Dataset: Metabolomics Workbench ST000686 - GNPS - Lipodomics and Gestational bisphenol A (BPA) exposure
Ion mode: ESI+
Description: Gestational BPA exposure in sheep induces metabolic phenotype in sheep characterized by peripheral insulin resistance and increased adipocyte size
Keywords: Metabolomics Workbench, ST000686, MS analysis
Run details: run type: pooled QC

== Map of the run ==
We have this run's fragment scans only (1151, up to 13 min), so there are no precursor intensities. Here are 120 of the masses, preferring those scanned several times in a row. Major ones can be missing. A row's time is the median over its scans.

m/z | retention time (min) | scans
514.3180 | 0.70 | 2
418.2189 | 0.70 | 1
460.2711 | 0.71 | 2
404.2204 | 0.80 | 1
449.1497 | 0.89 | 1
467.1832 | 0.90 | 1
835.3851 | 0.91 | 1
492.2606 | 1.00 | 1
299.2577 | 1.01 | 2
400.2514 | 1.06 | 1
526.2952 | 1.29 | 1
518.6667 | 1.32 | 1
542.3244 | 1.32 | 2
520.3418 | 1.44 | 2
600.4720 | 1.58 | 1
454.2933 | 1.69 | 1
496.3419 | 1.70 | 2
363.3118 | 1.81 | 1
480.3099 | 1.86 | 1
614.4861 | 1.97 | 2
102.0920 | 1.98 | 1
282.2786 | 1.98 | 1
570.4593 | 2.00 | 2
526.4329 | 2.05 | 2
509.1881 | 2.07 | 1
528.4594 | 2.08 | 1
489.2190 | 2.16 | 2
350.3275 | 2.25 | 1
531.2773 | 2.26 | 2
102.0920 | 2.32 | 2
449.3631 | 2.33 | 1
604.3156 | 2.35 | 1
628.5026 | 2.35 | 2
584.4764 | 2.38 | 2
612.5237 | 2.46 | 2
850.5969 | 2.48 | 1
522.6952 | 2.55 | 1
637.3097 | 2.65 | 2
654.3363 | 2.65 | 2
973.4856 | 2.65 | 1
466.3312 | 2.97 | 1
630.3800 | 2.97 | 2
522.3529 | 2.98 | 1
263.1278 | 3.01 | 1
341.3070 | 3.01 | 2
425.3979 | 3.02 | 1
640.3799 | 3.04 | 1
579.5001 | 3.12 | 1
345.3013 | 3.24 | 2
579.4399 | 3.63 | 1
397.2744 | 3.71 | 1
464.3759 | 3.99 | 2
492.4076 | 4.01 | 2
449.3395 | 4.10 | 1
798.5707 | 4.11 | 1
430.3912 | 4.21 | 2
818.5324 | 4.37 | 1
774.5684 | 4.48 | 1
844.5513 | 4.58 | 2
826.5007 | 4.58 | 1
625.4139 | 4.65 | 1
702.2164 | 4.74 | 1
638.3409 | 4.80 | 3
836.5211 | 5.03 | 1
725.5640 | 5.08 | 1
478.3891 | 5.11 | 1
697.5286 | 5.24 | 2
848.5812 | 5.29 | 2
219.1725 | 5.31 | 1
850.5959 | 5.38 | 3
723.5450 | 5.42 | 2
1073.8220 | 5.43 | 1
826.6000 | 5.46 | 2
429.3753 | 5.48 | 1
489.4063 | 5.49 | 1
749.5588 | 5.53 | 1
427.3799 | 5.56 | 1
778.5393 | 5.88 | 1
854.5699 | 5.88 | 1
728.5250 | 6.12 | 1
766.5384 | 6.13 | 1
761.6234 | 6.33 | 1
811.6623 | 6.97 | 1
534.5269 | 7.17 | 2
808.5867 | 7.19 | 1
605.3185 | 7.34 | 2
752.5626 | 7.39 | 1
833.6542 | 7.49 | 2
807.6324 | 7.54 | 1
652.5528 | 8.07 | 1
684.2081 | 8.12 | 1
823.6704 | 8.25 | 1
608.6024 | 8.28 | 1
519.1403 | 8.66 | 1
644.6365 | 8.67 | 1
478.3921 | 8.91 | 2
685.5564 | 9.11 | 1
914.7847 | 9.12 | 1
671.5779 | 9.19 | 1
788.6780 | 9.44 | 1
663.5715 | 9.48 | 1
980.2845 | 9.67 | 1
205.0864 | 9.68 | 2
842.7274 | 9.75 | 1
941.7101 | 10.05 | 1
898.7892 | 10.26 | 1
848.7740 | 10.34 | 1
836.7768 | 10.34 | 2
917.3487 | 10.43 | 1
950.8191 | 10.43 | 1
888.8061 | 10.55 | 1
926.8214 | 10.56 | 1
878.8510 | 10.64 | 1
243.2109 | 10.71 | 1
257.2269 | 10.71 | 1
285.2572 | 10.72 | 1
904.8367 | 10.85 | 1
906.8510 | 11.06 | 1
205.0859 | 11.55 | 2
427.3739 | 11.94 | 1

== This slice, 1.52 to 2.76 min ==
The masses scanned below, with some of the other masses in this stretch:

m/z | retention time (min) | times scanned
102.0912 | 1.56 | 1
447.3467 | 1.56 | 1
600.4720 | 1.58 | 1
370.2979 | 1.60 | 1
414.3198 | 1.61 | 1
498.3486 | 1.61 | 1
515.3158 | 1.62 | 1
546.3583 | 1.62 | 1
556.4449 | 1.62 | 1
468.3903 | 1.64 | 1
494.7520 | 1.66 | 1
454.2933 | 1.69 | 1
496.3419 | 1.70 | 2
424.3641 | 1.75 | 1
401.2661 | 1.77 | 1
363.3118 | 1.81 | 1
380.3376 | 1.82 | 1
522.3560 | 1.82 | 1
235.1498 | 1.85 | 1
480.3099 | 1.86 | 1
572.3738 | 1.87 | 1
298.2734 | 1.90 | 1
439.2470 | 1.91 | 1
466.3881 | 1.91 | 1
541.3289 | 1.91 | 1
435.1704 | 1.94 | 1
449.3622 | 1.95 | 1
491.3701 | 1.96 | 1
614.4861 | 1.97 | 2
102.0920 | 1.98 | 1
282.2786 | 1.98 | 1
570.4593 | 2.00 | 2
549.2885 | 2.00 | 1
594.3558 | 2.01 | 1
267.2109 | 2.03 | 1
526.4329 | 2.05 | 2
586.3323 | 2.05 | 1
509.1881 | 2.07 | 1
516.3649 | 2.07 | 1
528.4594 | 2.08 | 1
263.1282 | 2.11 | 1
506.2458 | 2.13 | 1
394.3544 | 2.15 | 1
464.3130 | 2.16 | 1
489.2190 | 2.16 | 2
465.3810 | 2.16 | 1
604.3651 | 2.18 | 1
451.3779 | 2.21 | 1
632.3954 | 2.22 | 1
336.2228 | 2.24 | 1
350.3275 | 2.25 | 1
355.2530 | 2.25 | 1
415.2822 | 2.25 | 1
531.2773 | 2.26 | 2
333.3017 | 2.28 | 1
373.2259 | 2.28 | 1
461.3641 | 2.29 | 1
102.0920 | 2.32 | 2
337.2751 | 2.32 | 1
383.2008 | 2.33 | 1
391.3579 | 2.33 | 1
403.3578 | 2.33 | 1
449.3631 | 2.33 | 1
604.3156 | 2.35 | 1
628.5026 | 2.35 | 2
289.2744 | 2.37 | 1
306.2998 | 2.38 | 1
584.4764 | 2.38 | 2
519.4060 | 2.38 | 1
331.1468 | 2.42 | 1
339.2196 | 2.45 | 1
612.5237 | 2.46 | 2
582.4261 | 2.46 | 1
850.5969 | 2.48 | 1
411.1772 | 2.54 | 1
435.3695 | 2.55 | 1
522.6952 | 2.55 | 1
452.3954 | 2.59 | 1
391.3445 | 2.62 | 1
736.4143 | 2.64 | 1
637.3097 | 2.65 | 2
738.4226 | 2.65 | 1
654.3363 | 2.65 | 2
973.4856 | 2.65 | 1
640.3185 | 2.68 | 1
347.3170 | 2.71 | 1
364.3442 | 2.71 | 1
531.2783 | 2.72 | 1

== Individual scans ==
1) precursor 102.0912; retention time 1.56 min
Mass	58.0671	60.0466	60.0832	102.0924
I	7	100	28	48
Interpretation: Tentative composition C5H12NO+.

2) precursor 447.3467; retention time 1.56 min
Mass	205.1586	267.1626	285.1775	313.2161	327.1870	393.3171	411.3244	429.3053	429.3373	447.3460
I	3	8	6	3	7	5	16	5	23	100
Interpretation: Tentative composition C28H47O4+. Confidence 0.52.
Peaks: m/z 447.3460 C28H47O4+ precursor | m/z 429.3373 C28H45O3+ (loss of H2O) | m/z 411.3244 C28H43O2+ (loss of 2 H2O) | m/z 393.3171 C28H41O+ (loss of 3 H2O) | m/z 205.1586 C14H21O+

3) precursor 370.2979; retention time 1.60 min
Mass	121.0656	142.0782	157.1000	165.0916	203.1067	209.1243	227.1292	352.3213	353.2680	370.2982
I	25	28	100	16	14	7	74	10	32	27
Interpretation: Tentative composition C21H40NO4+. Confidence 0.59.
Candidates for C21H36O4 [M+NH4]+, with the chance of each: 2-[2-[2-(4-nonylphenoxy)ethoxy]ethoxy]ethanol, CCCCCCCCCc1ccc(OCCOCCOCCO)cc1 (0.21) | CCCCCCC(C)(C)c1ccc(OCCOCCOCCO)cc1 (0.04) | something else (0.75)
Peaks: m/z 370.2982 C21H40NO4+ precursor | m/z 353.2680 C21H37O4+ (loss of NH3) | m/z 227.1292 C12H19O4+ (loss of C9H21N) | m/z 203.1067 C13H15O2+ | m/z 165.0916 C10H13O2+ | m/z 142.0782 C11H10+• | m/z 121.0656 C8H9O+

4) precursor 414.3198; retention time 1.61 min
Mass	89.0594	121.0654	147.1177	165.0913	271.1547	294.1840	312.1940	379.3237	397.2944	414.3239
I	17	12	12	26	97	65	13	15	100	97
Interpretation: By mass alone: 147.1177 C11H15+, 121.0654 C8H9O+, 89.0594 C4H9O2+. Possible markers: 89.0594 (polyethylene glycol unit).

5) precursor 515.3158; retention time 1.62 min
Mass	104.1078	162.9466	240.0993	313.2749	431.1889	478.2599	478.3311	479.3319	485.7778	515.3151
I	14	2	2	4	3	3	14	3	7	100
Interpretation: By mass alone: 104.1078 C5H14NO+. Possible markers: 104.1078 (choline).

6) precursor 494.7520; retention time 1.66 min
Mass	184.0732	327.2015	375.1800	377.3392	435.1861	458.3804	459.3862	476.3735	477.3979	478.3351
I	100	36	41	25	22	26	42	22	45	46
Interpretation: Unknown.

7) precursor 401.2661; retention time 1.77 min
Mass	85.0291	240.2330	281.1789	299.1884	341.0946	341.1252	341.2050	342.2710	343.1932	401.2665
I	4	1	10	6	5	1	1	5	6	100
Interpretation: By mass alone: 85.0291 C4H5O2+.

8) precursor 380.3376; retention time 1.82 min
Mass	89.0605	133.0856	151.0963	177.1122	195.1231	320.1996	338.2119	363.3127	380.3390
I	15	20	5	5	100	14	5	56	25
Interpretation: [M+NH4]+ of C20H42O5; probably 3,6,9,12-Tetraoxatetracosan-1-ol, CCCCCCCCCCCCOCCOCCOCCOCCO or a near isomer. Confidence 0.79. Likely class: Organooxygen compounds.
Peaks: m/z 380.3390 C20H46NO5+ precursor | m/z 363.3127 C20H43O5+ (loss of NH3) | m/z 195.1231 C8H19O5+ (loss of C12H27N) | m/z 151.0963 C6H15O4+

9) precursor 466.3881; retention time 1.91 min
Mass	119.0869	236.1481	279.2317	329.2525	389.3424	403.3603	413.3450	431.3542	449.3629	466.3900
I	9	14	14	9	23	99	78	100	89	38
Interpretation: Tentative composition C28H52NO4+. This spectrum alone may not be enough to confirm it. Confidence 0.70.
Peaks: m/z 466.3900 C28H52NO4+ precursor | m/z 449.3629 C28H49O4+ (loss of NH3) | m/z 431.3542 C28H47O3+ (loss of H2O + NH3) | m/z 389.3424 C26H45O2+ (loss of C2H7NO2) | m/z 279.2317 C18H31O2+ (loss of C10H21NO2)

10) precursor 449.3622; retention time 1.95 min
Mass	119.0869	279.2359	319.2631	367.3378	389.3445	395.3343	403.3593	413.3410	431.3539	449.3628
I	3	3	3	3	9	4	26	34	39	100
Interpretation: Candidate ion formulas, none certain: C28H49O4+ 0.92. The first would be C28H48O4 as [M+H]+. If C28H49O4+: assigned product ions: 431.3539 C28H47O3+, 413.3410 C28H45O2+, 403.3593 C27H47O2+, 367.3378 C27H43+, 319.2631 C21H35O2+. Precursor loses 2 H2O to 413.3410.

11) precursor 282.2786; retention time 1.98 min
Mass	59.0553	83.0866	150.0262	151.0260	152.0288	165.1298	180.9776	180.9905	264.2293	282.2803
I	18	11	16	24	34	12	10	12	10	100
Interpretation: By mass alone: 83.0866 C6H11+.

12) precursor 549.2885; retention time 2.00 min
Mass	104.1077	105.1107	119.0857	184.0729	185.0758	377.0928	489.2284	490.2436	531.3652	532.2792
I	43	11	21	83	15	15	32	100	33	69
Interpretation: By mass alone: 119.0857 C9H11+, 104.1077 C5H14NO+. Possible markers: 104.1077 (choline).

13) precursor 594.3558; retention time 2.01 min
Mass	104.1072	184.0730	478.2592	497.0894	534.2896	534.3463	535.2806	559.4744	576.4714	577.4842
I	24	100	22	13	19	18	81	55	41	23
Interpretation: Tentative composition C30H54NNaO7P+. Confidence 0.79. Likely class: Glycerophospholipids.
Peaks: m/z 535.2806 C27H45NaO7P+ (loss of C3H9N) | m/z 104.1072 C5H14NO+

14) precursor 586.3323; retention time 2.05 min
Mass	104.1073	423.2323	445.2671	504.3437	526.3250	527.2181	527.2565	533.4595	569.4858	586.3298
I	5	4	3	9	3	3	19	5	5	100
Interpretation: Precursor loses C3H9N to 527.2565. By mass alone: 104.1073 C5H14NO+. Possible markers: 104.1073 (choline).

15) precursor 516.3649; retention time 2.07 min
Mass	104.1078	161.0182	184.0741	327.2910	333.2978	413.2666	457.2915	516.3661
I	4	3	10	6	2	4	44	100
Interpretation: Precursor loses C3H9N to 457.2915. By mass alone: 104.1078 C5H14NO+.

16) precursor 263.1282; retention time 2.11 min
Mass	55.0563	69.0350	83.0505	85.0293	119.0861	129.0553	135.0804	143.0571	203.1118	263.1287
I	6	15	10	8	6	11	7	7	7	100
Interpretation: Ion formula C15H19O4+; adduct and structure open.

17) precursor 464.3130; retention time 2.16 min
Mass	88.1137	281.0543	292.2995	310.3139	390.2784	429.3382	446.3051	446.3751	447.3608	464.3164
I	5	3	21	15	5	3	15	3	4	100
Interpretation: Probably LPE O-18:2, C23H46NO6P, as [M+H]+. This scan alone may not settle the call. Confidence 0.73.
Peaks: m/z 464.3164 C23H47NO6P+ precursor | m/z 446.3051 C23H45NO5P+ (loss of H2O) | m/z 390.2784 C20H41NO4P+ (loss of C3H6O2) | m/z 292.2995 C20H38N+ (loss of C3H9O6P)

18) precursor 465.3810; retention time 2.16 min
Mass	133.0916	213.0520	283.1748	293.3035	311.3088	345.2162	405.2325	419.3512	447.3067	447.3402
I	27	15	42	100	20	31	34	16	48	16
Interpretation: Ion formula C25H53O7+; adduct and structure open. This ion alone may not settle the call.

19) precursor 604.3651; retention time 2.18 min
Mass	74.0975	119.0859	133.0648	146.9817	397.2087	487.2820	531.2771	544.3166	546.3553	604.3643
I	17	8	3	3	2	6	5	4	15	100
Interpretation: By mass alone: 119.0859 C9H11+, 74.0975 C4H12N+.

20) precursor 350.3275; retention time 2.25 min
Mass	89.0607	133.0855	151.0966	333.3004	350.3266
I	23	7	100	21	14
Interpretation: Tentatively 2-[2-(2-tridecoxyethoxy)ethoxy]ethanol, CCCCCCCCCCCCCOCCOCCOCCO or a related isomer (C19H40O4, [M+NH4]+). Confidence 0.51. Likely class: Organooxygen compounds.
Peaks: m/z 350.3266 C19H44NO4+ precursor | m/z 333.3004 C19H41O4+ (loss of NH3) | m/z 151.0966 C6H15O4+ (loss of C13H29N)

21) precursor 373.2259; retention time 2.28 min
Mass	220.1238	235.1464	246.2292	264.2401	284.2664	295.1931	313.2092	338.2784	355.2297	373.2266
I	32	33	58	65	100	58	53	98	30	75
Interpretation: No confident match or formula.

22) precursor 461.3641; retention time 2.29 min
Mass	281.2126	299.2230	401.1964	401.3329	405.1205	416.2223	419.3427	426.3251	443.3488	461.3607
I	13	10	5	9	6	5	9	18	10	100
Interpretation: Tentative composition C29H49O4+.

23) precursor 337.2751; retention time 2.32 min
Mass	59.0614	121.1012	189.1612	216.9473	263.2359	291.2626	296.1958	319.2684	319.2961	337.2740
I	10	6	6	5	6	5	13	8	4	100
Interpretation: Ion formula C21H37O3+; adduct and structure open.

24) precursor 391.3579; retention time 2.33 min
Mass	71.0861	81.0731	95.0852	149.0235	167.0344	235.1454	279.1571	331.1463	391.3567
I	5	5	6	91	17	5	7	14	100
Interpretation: By mass alone: 95.0852 C7H11+, 71.0861 C5H11+.

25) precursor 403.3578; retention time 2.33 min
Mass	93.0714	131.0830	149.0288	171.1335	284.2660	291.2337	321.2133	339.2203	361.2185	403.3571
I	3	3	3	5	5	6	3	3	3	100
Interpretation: Tentative composition C27H47O2+.

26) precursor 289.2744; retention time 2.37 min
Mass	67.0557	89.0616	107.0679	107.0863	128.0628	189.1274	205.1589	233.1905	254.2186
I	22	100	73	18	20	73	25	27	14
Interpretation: Ion formula C17H37O3+; adduct and structure open. This ion alone may not settle the call.

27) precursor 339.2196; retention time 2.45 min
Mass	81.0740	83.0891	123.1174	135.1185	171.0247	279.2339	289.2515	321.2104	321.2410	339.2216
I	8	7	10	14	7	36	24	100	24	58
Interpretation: By mass alone: 123.1174 C9H15+.

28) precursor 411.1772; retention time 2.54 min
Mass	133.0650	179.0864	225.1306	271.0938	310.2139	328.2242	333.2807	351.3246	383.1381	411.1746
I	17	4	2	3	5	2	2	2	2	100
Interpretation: Not annotated.

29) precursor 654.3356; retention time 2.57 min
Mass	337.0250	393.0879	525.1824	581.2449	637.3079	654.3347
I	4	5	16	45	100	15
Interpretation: [M+NH4]+ of C33H50O8P2; best candidate, uncertain: CC(C)(C)c1ccc(OP2(=O)OCC3(CO2)COP(=O)(Oc2ccc(C(C)(C)C)cc2C(C)(C)C)OC3)c(C(C)(C)C)c1. Confidence 0.63.
Candidates for C33H50O8P2 [M+NH4]+, with the chance of each: CC(C)(C)c1ccc(OP2(=O)OCC3(CO2)COP(=O)(Oc2ccc(C(C)(C)C)cc2C(C)(C)C)OC3)c(C(C)(C)C)c1 (0.63) | something else (0.37)
Peaks: m/z 654.3347 C33H54NO8P2+ precursor | m/z 637.3079 C33H51O8P2+ (loss of NH3) | m/z 581.2449 C29H43O8P2+ (loss of C4H11N) | m/z 525.1824 C25H35O8P2+ (loss of C8H19N) | m/z 393.0879 C15H23O8P2+

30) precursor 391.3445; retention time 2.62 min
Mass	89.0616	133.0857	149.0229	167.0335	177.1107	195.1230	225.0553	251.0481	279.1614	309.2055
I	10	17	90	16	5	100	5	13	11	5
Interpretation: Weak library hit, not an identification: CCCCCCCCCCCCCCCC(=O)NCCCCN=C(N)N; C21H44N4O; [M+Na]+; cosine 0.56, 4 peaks.

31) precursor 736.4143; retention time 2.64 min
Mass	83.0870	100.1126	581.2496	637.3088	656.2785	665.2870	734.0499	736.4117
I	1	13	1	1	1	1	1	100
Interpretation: Candidate ion formulas, none certain: C35H62NO15+ 0.18. By mass alone: 100.1126 C6H14N+.

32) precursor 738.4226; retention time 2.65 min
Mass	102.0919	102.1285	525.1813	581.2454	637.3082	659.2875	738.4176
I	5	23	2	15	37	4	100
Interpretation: By mass alone: 102.1285 C6H16N+, 102.0919 C5H12NO+.

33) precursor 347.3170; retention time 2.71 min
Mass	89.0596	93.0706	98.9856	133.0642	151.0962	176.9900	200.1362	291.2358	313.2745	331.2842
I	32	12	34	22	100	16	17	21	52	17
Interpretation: Tentative composition C20H43O4+. Confidence 0.59.
Peaks: m/z 331.2842 C19H39O4+ (loss of CH4) | m/z 313.2745 C19H37O3+ | m/z 151.0962 C6H15O4+ (loss of C14H28) | m/z 93.0706 C7H9+

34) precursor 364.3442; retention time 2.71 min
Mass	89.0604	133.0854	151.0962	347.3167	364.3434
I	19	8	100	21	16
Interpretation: [M+NH4]+ of C20H42O4; probably 2-[2-(2-tetradecoxyethoxy)ethoxy]ethanol, CCCCCCCCCCCCCCOCCOCCOCCO or a near isomer. Confidence 0.72. Likely class: Organooxygen compounds.
Peaks: m/z 364.3434 C20H46NO4+ precursor | m/z 347.3167 C20H43O4+ (loss of NH3) | m/z 151.0962 C6H15O4+

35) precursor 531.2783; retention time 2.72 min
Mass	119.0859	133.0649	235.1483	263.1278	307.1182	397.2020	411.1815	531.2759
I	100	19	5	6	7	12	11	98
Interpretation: Candidate ion formulas, none certain: C33H39O6+ 0.13. By mass alone: 119.0859 C9H11+.

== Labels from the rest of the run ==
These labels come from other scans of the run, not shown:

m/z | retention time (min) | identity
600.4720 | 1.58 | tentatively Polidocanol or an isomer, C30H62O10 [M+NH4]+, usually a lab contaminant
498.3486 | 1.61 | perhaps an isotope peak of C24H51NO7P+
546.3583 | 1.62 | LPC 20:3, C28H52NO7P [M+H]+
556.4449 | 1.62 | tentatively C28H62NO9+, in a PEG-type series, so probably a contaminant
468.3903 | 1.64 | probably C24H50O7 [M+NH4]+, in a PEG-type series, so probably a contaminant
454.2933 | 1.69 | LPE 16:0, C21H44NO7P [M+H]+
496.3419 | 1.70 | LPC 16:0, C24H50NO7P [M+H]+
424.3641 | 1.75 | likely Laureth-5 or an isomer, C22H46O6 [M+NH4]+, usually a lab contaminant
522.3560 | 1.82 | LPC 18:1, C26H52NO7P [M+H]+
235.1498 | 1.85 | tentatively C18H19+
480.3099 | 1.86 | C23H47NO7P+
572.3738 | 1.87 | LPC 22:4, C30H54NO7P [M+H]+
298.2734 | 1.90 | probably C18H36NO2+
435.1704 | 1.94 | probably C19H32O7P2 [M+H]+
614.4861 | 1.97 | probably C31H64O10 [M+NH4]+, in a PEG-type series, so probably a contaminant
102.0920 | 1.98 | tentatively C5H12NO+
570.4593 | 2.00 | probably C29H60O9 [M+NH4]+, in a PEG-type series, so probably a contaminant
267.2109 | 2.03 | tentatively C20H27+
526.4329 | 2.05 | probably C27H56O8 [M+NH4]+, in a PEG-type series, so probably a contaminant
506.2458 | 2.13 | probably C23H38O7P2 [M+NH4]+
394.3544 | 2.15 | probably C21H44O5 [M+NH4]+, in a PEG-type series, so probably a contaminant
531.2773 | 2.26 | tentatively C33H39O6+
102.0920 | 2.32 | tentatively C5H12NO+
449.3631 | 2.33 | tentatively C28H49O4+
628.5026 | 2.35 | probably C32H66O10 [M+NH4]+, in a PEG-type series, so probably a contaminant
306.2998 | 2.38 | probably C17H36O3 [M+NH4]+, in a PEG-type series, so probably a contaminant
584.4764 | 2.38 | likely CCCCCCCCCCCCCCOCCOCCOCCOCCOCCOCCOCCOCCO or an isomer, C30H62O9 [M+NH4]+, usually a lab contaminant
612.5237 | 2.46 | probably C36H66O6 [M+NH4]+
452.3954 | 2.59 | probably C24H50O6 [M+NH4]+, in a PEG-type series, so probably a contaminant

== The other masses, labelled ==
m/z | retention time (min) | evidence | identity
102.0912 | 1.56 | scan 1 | tentatively C5H12NO+
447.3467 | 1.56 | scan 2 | tentatively C28H47O4+
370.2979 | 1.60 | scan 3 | tentatively C21H40NO4+
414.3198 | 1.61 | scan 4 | no label
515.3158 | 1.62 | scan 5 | no label
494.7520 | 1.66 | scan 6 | no label
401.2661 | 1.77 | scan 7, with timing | probably [M+K]+ of the molecule that gives 380.3376 (likely 3,6,9,12-Tetraoxatetracosan-1-ol or an isomer), usually a lab contaminant
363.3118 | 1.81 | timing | probably [M+H]+ of the molecule that gives 380.3376 (likely 3,6,9,12-Tetraoxatetracosan-1-ol or an isomer), usually a lab contaminant
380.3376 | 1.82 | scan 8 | likely 3,6,9,12-Tetraoxatetracosan-1-ol or an isomer, C20H42O5 [M+NH4]+, usually a lab contaminant
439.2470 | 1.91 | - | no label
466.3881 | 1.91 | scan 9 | tentatively C28H52NO4+
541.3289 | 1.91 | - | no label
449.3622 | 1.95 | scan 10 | no label
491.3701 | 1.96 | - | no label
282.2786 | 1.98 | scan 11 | no label
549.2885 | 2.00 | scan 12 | no label
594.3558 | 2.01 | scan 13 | tentatively C30H54NNaO7P+
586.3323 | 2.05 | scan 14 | no label
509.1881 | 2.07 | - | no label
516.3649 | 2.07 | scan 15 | no label
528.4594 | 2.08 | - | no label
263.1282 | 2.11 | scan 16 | probably C15H19O4+
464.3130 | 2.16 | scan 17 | likely LPE O-18:2, C23H46NO6P [M+H]+
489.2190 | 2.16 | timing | probably [M+H]+ of the molecule that gives 506.2458 (C23H38O7P2)
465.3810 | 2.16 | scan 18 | probably C25H53O7+, in a PEG-type series, so probably a contaminant
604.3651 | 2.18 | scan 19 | no label
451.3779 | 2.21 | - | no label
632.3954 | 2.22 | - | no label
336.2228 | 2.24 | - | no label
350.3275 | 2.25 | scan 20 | tentatively 2-[2-(2-tridecoxyethoxy)ethoxy]ethanol or an isomer, C19H40O4 [M+NH4]+, usually a lab contaminant
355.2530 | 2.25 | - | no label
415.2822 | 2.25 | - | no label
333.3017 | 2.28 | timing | probably [M+H]+ of the molecule that gives 350.3275 (tentatively 2-[2-(2-tridecoxyethoxy)ethoxy]ethanol or an isomer), usually a lab contaminant
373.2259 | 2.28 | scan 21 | no label
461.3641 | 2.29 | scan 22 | tentatively C29H49O4+
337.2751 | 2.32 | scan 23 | probably C21H37O3+
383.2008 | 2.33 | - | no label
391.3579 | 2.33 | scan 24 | no label
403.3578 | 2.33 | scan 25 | tentatively C27H47O2+
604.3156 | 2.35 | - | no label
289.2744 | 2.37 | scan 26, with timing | probably [M+H]+ of the molecule that gives 306.2998 (C17H36O3), in a PEG-type series, so probably a contaminant
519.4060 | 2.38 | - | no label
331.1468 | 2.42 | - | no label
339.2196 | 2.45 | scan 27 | no label
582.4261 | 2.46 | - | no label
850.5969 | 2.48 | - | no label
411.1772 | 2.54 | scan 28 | no label
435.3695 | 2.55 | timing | probably [M+H]+ of the molecule that gives 452.3954 (C24H50O6), in a PEG-type series, so probably a contaminant
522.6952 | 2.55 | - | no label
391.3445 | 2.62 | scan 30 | no label
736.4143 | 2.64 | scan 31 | no label
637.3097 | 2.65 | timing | probably [M+H]+ of the molecule that gives 654.3363 (C33H50O8P2), usually a lab contaminant
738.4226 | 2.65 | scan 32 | no label
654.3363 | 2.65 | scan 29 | tentatively CC(C)(C)c1ccc(OP2(=O)OCC3(CO2)COP(=O)(Oc2ccc(C(C)(C)C)cc2C(C)(C)C)OC3)c(C(C)(C)C)c1, C33H50O8P2 [M+NH4]+, usually a lab contaminant
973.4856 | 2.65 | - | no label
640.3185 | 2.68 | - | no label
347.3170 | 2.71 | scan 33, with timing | probably [M+H]+ of the molecule that gives 364.3442 (likely 2-[2-(2-tetradecoxyethoxy)ethoxy]ethanol or an isomer), usually a lab contaminant
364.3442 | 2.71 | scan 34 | likely 2-[2-(2-tetradecoxyethoxy)ethoxy]ethanol or an isomer, C20H42O4 [M+NH4]+, usually a lab contaminant
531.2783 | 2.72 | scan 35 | no label

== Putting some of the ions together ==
- At 1.82 min, 3 masses probably come from one molecule, likely 3,6,9,12-Tetraoxatetracosan-1-ol or an isomer (C20H42O5), usually a lab contaminant: 380.3376 [M+NH4]+, 363.3118 [M+H]+ and 401.2661 [M+K]+.
- At 2.13 min, 2 masses probably come from one molecule, C23H38O7P2: 506.2458 [M+NH4]+ and 489.2190 [M+H]+.
- At 2.25 min, 2 masses probably come from one molecule, tentatively 2-[2-(2-tridecoxyethoxy)ethoxy]ethanol or an isomer (C19H40O4), usually a lab contaminant: 350.3275 [M+NH4]+ and 333.3017 [M+H]+.
- At 2.38 min, 2 masses probably come from one molecule, C17H36O3, in a PEG-type series, so probably a contaminant: 306.2998 [M+NH4]+ and 289.2744 [M+H]+.
- At 2.59 min, 2 masses probably come from one molecule, C24H50O6, in a PEG-type series, so probably a contaminant: 452.3954 [M+NH4]+ and 435.3695 [M+H]+.
- At 2.65 min, 2 masses probably come from one molecule, tentatively CC(C)(C)c1ccc(OP2(=O)OCC3(CO2)COP(=O)(Oc2ccc(C(C)(C)C)cc2C(C)(C)C)OC3)c(C(C)(C)C)c1 (C33H50O8P2), usually a lab contaminant: 654.3363 [M+NH4]+ and 637.3097 [M+H]+.
- At 2.71 min, 2 masses probably come from one molecule, likely 2-[2-(2-tetradecoxyethoxy)ethoxy]ethanol or an isomer (C20H42O4), usually a lab contaminant: 364.3442 [M+NH4]+ and 347.3170 [M+H]+.